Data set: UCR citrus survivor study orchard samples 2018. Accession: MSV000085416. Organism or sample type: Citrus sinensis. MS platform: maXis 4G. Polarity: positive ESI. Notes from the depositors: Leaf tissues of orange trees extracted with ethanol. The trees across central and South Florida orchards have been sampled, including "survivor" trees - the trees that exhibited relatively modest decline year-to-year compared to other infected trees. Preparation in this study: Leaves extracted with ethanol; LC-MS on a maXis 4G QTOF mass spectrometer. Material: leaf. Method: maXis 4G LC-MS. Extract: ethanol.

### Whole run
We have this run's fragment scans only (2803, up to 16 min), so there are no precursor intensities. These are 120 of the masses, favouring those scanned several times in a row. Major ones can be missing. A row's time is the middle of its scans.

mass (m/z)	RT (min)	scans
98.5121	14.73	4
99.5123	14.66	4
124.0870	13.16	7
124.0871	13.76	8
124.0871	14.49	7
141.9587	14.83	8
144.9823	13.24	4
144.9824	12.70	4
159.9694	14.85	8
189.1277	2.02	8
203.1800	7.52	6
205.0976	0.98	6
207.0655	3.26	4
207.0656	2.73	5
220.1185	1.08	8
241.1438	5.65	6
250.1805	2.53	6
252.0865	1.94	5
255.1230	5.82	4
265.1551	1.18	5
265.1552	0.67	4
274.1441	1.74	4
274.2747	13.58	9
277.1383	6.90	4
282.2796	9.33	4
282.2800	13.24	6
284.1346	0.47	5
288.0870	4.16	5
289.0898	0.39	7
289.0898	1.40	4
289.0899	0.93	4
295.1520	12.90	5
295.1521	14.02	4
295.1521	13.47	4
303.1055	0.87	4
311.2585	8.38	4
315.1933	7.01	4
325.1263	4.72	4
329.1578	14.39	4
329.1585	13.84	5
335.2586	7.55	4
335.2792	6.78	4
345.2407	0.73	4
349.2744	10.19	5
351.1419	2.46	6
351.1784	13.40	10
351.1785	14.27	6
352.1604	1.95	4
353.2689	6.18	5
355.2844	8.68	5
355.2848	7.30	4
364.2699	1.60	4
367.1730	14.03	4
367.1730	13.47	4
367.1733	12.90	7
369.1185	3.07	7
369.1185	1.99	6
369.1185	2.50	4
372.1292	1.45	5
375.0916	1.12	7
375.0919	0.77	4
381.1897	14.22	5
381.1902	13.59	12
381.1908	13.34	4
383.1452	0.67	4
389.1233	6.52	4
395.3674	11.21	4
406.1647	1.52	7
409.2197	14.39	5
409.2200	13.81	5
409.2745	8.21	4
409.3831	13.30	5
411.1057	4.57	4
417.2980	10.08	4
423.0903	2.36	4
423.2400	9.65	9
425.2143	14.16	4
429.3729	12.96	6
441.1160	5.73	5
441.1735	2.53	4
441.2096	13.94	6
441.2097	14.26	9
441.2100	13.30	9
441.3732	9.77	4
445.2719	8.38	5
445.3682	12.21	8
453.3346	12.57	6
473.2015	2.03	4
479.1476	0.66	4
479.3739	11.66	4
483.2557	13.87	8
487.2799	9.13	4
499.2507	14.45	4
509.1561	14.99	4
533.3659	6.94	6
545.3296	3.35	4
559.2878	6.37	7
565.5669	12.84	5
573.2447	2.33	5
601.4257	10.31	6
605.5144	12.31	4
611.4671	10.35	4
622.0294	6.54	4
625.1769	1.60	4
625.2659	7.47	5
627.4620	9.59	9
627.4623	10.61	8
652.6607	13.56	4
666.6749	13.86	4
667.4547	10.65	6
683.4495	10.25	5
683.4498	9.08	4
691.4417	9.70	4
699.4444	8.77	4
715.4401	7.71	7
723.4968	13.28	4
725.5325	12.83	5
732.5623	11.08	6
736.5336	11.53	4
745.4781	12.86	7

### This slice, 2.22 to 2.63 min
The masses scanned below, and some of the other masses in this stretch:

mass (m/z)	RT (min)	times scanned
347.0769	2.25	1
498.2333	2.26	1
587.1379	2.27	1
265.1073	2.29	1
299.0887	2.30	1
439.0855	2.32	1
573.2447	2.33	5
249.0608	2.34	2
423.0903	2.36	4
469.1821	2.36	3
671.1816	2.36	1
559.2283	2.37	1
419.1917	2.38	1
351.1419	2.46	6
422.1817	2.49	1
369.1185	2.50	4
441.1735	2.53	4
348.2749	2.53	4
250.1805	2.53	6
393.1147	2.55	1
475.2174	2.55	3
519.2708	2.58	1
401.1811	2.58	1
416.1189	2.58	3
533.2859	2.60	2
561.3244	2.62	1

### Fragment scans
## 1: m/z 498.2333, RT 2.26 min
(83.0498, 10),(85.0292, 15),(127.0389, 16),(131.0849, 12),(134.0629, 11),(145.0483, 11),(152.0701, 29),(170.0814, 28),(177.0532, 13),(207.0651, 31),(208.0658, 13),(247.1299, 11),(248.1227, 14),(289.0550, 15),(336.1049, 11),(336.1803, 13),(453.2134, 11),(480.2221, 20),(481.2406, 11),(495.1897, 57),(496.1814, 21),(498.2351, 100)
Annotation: Best ion formula, uncertain: C24H36NO10+. A better scan would help confirm this.
Chance of each structure for C24H32O10 [M+NH4]+:
- 16% Acevaltrate, CC(=O)OCC1=COC(OC(=O)CC(C)C)C2C1=CC(OC(=O)CC(C)(C)OC(C)=O)C21CO1
- 84% something else
Annotated peaks:
- 83.0498 = C5H7O+
- 85.0292 = C4H5O2+
- 127.0389 = C6H7O3+
- 131.0849 = C10H11+
- 152.0701 = C8H10NO2+
- 170.0814 = C8H12NO3+
- 207.0651 = C11H11O4+
- 289.0550 = C11H13O9+
- 336.1049 = C13H20O10+•
- 336.1803 = C18H26NO5+
- 453.2134 = C23H33O9+ (CH3NO lost)
- 480.2221 = C24H34NO9+ (H2O lost)
- 498.2351 = C24H36NO10+ precursor

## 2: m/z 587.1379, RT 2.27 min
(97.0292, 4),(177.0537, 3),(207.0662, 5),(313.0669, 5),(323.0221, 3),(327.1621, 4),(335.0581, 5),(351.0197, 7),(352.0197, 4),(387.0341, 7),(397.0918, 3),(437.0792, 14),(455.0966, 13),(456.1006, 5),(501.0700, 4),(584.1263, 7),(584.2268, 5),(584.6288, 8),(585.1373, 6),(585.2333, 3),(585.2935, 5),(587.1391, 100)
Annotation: C26H28NaO14+; most likely C26H28O14 as [M+Na]+. No structure assigned.

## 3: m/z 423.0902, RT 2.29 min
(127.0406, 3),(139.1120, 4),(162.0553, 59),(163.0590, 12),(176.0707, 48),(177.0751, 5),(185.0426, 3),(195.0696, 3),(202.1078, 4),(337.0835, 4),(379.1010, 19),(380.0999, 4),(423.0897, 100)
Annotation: Best ion formula, uncertain: C17H20NaO11+.

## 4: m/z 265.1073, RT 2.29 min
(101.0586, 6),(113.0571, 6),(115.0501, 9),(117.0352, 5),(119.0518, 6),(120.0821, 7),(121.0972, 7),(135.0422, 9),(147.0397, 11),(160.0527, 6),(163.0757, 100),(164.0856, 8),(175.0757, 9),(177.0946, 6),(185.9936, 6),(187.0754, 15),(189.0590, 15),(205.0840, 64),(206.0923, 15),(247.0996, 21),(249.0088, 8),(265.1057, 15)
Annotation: Ion formula C14H17O5+; adduct and structure open.

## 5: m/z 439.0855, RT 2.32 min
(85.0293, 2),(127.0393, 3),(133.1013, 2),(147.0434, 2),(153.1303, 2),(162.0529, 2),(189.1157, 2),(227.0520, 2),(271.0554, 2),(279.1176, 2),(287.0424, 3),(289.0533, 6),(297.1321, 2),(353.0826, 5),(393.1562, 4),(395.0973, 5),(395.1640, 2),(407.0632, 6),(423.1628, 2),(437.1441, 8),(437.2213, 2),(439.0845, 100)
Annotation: Best ion formula, uncertain: C17H20NaO12+. A better scan would help confirm this.

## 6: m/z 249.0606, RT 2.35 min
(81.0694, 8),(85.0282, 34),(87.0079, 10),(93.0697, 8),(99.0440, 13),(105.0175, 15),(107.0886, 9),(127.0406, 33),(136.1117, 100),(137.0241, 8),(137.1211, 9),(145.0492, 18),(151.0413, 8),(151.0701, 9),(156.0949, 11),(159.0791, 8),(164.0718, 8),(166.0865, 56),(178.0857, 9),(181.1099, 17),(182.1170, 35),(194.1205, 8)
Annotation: Best ion formula, uncertain: C9H13O8+. Some main peaks are unassigned, so the spectrum may be mixed.

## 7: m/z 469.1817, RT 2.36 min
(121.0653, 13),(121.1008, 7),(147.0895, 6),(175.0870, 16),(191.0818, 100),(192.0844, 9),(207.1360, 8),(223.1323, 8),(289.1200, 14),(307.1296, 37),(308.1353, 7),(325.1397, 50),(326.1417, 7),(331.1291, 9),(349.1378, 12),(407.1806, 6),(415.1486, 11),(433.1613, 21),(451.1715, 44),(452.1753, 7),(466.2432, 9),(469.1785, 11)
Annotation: Losses from the precursor: H2O to 451.1715, 2 H2O to 433.1613, 3 H2O to 415.1486, C6H10O5 to 307.1296. By mass alone: 121.1008 C9H13+, 121.0653 C8H9O+. No confident formula. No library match.

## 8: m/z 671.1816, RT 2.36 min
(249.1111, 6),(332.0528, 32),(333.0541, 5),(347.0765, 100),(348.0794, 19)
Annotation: C29H35O18+; most likely C29H34O18 as [M+H]+. No structure assigned. Class: Flavonoids.
Chance of each structure for C29H34O18 [M+H]+:
- 8% COc1cc(-c2oc3cc(O)c(OC)c(O)c3c(=O)c2OC2OC(COC3OC(CO)C(O)C(O)C3O)C(O)C(O)C2O)ccc1O
- 3% Limocitrin 3-O-sophoroside, COc1cc(-c2oc3c(OC)c(O)cc(O)c3c(=O)c2OC2OC(CO)C(O)C(O)C2OC2OC(CO)C(O)C(O)C2O)ccc1O
- 3% COc1cc(-c2oc3c(OC)c(O)cc(O)c3c(=O)c2OC2OC(COC3OC(CO)C(O)C(O)C3O)C(O)C(O)C2O)ccc1O (in silico)
- 86% something else
Annotated peaks:
- 332.0528 = C16H12O8+•
- 347.0765 = C17H15O8+

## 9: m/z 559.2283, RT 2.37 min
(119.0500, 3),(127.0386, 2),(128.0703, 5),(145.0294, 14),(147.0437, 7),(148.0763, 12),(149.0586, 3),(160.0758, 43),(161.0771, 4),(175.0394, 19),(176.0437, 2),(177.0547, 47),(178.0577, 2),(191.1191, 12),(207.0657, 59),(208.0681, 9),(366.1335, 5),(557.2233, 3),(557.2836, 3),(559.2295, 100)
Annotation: C28H35N2O10+; most likely C28H34N2O10 as [M+H]+. No structure assigned.
Chance of each structure for C28H34N2O10 [M+H]+:
- 16% CNCCc1c[nH]c2ccc(OC3OC(COC(=O)C=Cc4cc(OC)c(O)c(OC)c4)C(O)C(O)C3O)cc12 (in silico)
- 84% something else
Annotated peaks:
- 119.0500 = C8H7O+
- 127.0386 = C6H7O3+
- 128.0703 = C6H10NO2+
- 145.0294 = C9H5O2+
- 147.0437 = C9H7O2+
- 148.0763 = C9H10NO+
- 160.0758 = C10H10NO+
- 175.0394 = C10H7O3+
- 177.0547 = C10H9O3+
- 207.0657 = C11H11O4+
- 366.1335 = C21H20NO5+
- 559.2295 = C28H35N2O10+ precursor

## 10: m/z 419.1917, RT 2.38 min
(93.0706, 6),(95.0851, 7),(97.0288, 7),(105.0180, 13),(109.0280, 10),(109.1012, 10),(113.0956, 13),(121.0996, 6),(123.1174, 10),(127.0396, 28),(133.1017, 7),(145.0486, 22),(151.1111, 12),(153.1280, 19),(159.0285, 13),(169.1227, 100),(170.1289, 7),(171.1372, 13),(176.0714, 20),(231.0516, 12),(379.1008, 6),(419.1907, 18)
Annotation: Best ion formula, uncertain: C19H31O10+. A better scan would help confirm this.
Annotated peaks:
- 93.0706 = C7H9+
- 95.0851 = C7H11+
- 97.0288 = C5H5O2+
- 105.0180 = C3H5O4+
- 109.0280 = C6H5O2+
- 109.1012 = C8H13+
- 113.0956 = C7H13O+
- 123.1174 = C9H15+
- 127.0396 = C6H7O3+
- 133.1017 = C10H13+
- 151.1111 = C10H15O+
- 153.1280 = C10H17O+
- 159.0285 = C6H7O5+
- 169.1227 = C10H17O2+
- 171.1372 = C10H19O2+
- 419.1907 = C19H31O10+ precursor

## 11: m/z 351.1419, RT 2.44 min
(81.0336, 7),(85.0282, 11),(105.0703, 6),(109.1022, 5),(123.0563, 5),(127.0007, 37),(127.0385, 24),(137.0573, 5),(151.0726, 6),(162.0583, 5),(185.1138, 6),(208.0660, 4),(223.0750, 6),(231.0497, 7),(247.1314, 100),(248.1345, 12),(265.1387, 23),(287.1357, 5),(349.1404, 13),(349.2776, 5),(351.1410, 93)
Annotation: Ion formula C16H24NaO7+; adduct and structure open.
Chance of each structure for C16H24O7 [M+Na]+:
- 11% Rhododendrin, CC(CCc1ccc(O)cc1)OC1OC(CO)C(O)C(O)C1O
- 3% CCC(C)OC1OC(CO)C(O)C(O)C1Oc1ccc(O)cc1
- 86% something else
Annotated peaks:
- 81.0336 = C5H5O+
- 85.0282 = C4H5O2+
- 105.0703 = C8H9+
- 109.1022 = C8H13+
- 127.0007 = C3H4NaO4+
- 127.0385 = C6H7O3+
- 137.0573 = C6H10NaO2+
- 151.0726 = C7H12NaO2+
- 223.0750 = C15H11O2+
- 231.0497 = C9H11O7+
- 247.1314 = C13H20NaO3+
- 351.1410 = C16H24NaO7+ precursor

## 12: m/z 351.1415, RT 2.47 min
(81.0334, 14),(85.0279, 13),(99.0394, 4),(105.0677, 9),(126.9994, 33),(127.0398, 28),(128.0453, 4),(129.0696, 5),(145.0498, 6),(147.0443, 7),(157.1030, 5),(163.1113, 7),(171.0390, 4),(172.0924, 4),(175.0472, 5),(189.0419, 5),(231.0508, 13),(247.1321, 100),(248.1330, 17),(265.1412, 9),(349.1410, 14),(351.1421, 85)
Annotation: Best ion formula, uncertain: C16H24NaO7+.
Annotated peaks:
- 81.0334 = C5H5O+
- 85.0279 = C4H5O2+
- 126.9994 = C3H4NaO4+
- 127.0398 = C6H7O3+
- 129.0696 = C10H9+
- 145.0498 = C6H9O4+
- 147.0443 = C9H7O2+
- 163.1113 = C11H15O+
- 231.0508 = C9H11O7+
- 247.1321 = C15H19O3+
- 265.1412 = C13H22NaO4+ (C3H2O3 lost)
- 351.1421 = C16H24NaO7+ precursor

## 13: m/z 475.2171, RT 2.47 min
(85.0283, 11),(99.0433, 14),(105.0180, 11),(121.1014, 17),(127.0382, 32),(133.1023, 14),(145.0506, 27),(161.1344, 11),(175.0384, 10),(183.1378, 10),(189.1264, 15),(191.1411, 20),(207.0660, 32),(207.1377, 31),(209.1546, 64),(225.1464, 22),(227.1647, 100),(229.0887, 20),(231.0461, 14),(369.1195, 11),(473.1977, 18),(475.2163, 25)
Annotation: C22H35O11+; most likely C22H34O11 as [M+H]+. No structure assigned. A better scan would help confirm this.
Annotated peaks:
- 85.0283 = C4H5O2+
- 99.0433 = C5H7O2+
- 105.0180 = C3H5O4+
- 121.1014 = C9H13+
- 127.0382 = C6H7O3+
- 133.1023 = C10H13+
- 145.0506 = C6H9O4+
- 175.0384 = C10H7O3+
- 183.1378 = C11H19O2+
- 207.0660 = C11H11O4+
- 207.1377 = C13H19O2+
- 209.1546 = C13H21O2+
- 227.1647 = C13H23O3+
- 475.2163 = C22H35O11+ precursor

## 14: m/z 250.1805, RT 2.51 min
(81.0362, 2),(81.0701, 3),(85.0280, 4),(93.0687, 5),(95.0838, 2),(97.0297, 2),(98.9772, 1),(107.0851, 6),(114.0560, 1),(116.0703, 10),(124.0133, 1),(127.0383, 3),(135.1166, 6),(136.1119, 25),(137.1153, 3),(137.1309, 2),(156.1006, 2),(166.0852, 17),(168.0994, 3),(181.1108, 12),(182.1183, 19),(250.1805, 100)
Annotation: C15H24NO2+; most likely C15H23NO2 as [M+H]+. No structure assigned. Class: Carboxylic acids and derivatives.
Annotated peaks:
- 81.0701 = C6H9+
- 85.0280 = C4H5O2+
- 107.0851 = C8H11+
- 114.0560 = C5H8NO2+
- 116.0703 = C5H10NO2+
- 135.1166 = C10H15+
- 136.1119 = C9H14N+
- 181.1108 = C10H15NO2+•
- 182.1183 = C10H16NO2+ (C5H8 lost)
- 250.1805 = C15H24NO2+ precursor

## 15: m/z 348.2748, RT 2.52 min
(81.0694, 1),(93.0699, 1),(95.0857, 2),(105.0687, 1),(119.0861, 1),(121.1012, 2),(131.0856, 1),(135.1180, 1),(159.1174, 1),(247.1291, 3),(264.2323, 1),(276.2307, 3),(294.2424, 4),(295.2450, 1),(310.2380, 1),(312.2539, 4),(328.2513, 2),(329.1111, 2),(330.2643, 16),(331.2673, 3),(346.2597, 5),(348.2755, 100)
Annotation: C18H38NO5+; most likely C18H37NO5 as [M+H]+. No structure assigned.
Annotated peaks:
- 81.0694 = C6H9+
- 93.0699 = C7H9+
- 95.0857 = C7H11+
- 119.0861 = C9H11+
- 121.1012 = C9H13+
- 131.0856 = C10H11+
- 159.1174 = C12H15+
- 264.2323 = C17H30NO+
- 294.2424 = C18H32NO2+ (3 H2O lost)
- 312.2539 = C18H34NO3+ (2 H2O lost)
- 330.2643 = C18H36NO4+ (H2O lost)
- 348.2755 = C18H38NO5+ precursor

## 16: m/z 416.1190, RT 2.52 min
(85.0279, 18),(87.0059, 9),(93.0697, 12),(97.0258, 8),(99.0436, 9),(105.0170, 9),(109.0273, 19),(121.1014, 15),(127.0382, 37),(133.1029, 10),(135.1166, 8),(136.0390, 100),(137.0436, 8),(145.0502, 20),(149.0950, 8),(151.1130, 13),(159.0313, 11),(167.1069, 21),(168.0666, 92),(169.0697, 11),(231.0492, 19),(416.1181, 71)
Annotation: C17H22NO11+; most likely C17H21NO11 as [M+H]+. No structure assigned.
Annotated peaks:
- 85.0279 = C4H5O2+
- 93.0697 = C7H9+
- 99.0436 = C5H7O2+
- 121.1014 = C9H13+
- 127.0382 = C6H7O3+
- 135.1166 = C10H15+
- 136.0390 = C7H6NO2+
- 145.0502 = C6H9O4+
- 159.0313 = C9H5NO2+•
- 167.1069 = C10H15O2+
- 168.0666 = C8H10NO3+
- 416.1181 = C17H22NO11+ precursor

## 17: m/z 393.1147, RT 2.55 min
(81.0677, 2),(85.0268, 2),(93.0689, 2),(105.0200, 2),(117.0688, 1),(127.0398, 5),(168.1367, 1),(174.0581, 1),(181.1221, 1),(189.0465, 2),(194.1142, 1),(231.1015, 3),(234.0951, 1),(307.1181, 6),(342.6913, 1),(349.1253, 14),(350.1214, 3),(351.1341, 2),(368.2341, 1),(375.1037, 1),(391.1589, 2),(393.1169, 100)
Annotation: Best ion formula, uncertain: C17H22NaO9+. A better scan would help confirm this.
Annotated peaks:
- 85.0268 = C2H6NaO2+
- 127.0398 = C6H7O3+
- 181.1221 = C11H17O2+
- 231.1015 = C14H15O3+
- 307.1181 = C16H19O6+ (CH3NaO3 lost)
- 349.1253 = C16H22NaO7+ (CO2 lost)
- 393.1169 = C17H22NaO9+ precursor

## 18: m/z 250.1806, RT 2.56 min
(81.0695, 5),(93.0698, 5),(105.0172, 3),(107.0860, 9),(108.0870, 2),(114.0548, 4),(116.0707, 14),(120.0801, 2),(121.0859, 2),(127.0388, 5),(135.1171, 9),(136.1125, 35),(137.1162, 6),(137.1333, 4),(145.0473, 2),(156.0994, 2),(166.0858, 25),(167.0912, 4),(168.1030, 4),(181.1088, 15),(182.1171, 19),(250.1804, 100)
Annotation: C15H24NO2+; most likely C15H23NO2 as [M+H]+. No structure assigned. Class: Carboxylic acids and derivatives.
Annotated peaks:
- 81.0695 = C6H9+
- 93.0698 = C7H9+
- 107.0860 = C8H11+
- 114.0548 = C5H8NO2+
- 116.0707 = C5H10NO2+
- 120.0801 = C8H10N+
- 135.1171 = C10H15+
- 136.1125 = C9H14N+
- 137.1333 = C10H17+
- 166.0858 = C9H12NO2+ (C6H12 lost)
- 168.1030 = C9H14NO2+ (C6H10 lost)
- 182.1171 = C10H16NO2+ (C5H8 lost)
- 250.1804 = C15H24NO2+ precursor

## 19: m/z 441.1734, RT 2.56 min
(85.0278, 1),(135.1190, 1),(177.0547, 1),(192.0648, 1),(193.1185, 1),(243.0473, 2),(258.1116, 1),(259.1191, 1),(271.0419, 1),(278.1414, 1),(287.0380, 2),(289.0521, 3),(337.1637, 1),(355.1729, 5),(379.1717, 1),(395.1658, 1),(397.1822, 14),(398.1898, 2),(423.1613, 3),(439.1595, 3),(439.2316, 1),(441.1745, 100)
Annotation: C19H30NaO10+; most likely C19H30O10 as [M+Na]+. No structure assigned.
Annotated peaks:
- 85.0278 = C4H5O2+
- 177.0547 = C10H9O3+
- 243.0473 = C8H12NaO7+
- 271.0419 = C9H12NaO8+
- 287.0380 = C9H12NaO9+
- 355.1729 = C16H28NaO7+ (C3H2O3 lost)
- 379.1717 = C18H28NaO7+ (CH2O3 lost)
- 397.1822 = C18H30NaO8+ (CO2 lost)
- 423.1613 = C19H28NaO9+ (H2O lost)
- 441.1745 = C19H30NaO10+ precursor

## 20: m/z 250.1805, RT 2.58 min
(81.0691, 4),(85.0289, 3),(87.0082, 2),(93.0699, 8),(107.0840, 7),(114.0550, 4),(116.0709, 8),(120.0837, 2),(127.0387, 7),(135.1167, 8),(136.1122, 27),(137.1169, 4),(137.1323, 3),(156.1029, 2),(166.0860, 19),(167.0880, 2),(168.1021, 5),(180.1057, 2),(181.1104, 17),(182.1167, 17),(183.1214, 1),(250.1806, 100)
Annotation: C15H24NO2+; most likely C15H23NO2 as [M+H]+. No structure assigned.
Annotated peaks:
- 81.0691 = C6H9+
- 85.0289 = C4H5O2+
- 93.0699 = C7H9+
- 114.0550 = C5H8NO2+
- 116.0709 = C5H10NO2+
- 135.1167 = C10H15+
- 136.1122 = C9H14N+
- 137.1323 = C10H17+
- 156.1029 = C8H14NO2+ (C7H10 lost)
- 166.0860 = C9H12NO2+ (C6H12 lost)
- 168.1021 = C9H14NO2+ (C6H10 lost)
- 181.1104 = C10H15NO2+•
- 250.1806 = C15H24NO2+ precursor

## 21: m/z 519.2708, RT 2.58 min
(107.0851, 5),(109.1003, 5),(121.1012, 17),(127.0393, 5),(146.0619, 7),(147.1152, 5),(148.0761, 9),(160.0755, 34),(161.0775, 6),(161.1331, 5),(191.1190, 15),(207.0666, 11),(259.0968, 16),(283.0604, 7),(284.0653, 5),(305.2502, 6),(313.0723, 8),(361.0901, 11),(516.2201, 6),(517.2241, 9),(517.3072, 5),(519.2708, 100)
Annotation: C27H39N2O8+; most likely C27H38N2O8 as [M+H]+. No structure assigned. A better scan would help confirm this.
Annotated peaks:
- 107.0851 = C8H11+
- 109.1003 = C8H13+
- 121.1012 = C9H13+
- 127.0393 = C6H7O3+
- 148.0761 = C9H10NO+
- 160.0755 = C10H10NO+
- 161.1331 = C12H17+
- 191.1190 = C11H15N2O+
- 259.0968 = C15H15O4+
- 283.0604 = C16H11O5+
- 284.0653 = C11H12N2O7+•
- 519.2708 = C27H39N2O8+ precursor

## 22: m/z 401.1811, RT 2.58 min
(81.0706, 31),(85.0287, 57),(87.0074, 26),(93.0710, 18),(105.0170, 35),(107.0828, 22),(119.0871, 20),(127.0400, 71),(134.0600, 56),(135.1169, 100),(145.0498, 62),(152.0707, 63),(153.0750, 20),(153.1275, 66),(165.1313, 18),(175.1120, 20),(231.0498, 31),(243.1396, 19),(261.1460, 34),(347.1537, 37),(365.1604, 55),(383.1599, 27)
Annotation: Best ion formula, uncertain: C19H29O9+. A better scan would help confirm this.
Annotated peaks:
- 81.0706 = C6H9+
- 85.0287 = C4H5O2+
- 87.0074 = C3H3O3+
- 127.0400 = C6H7O3+
- 135.1169 = C10H15+
- 145.0498 = C6H9O4+
- 153.1275 = C10H17O+
- 175.1120 = C12H15O+
- 231.0498 = C9H11O7+
- 365.1604 = C19H25O7+ (2 H2O lost)

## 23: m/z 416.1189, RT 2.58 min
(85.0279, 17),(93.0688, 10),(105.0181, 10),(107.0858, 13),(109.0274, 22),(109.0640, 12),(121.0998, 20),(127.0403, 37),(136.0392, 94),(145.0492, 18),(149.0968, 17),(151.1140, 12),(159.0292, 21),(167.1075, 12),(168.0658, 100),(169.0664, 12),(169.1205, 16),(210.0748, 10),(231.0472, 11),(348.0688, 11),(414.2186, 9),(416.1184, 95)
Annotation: C17H22NO11+; most likely C17H21NO11 as [M+H]+. No structure assigned.
Annotated peaks:
- 85.0279 = C4H5O2+
- 105.0181 = C3H5O4+
- 107.0858 = C8H11+
- 109.0640 = C7H9O+
- 136.0392 = C7H6NO2+
- 145.0492 = C6H9O4+
- 149.0968 = C10H13O+
- 159.0292 = C6H7O5+
- 167.1075 = C10H15O2+
- 168.0658 = C8H10NO3+
- 348.0688 = C13H16O11+•
- 416.1184 = C17H22NO11+ precursor

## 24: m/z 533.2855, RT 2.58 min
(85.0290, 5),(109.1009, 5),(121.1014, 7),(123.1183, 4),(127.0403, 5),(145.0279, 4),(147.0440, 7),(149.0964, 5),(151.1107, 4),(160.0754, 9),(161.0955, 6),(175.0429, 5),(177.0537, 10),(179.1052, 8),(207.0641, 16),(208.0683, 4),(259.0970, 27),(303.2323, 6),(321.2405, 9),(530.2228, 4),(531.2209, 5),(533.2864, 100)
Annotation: By mass alone: 149.0964 C10H13O+, 121.1014 C9H13+, 109.1009 C8H13+, 85.0290 C4H5O2+. No confident formula. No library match.

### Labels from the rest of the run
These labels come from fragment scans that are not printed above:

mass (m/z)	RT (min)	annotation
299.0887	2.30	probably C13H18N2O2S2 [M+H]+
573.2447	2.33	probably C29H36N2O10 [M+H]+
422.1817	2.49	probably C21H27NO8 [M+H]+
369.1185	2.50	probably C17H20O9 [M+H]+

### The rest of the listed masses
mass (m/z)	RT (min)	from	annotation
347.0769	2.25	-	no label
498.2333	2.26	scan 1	tentatively C24H36NO10+
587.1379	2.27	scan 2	probably C26H28O14 [M+Na]+
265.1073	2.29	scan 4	probably C14H17O5+
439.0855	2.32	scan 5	tentatively C17H20NaO12+
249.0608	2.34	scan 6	tentatively C9H13O8+ (the spectrum may be mixed)
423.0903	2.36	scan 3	tentatively C17H20NaO11+
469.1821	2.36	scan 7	no label
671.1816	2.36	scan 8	probably C29H34O18 [M+H]+
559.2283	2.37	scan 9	probably C28H34N2O10 [M+H]+
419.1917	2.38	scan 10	tentatively C19H31O10+
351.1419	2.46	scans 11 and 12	C16H24NaO7+
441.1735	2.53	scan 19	probably C19H30O10 [M+Na]+
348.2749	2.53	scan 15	probably C18H37NO5 [M+H]+
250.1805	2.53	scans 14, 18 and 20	probably C15H23NO2 [M+H]+
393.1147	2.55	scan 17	tentatively C17H22NaO9+
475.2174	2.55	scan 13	probably C22H34O11 [M+H]+
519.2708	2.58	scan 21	probably C27H38N2O8 [M+H]+
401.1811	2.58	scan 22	tentatively C19H29O9+
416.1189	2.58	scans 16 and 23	probably C17H21NO11 [M+H]+
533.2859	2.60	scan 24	no label
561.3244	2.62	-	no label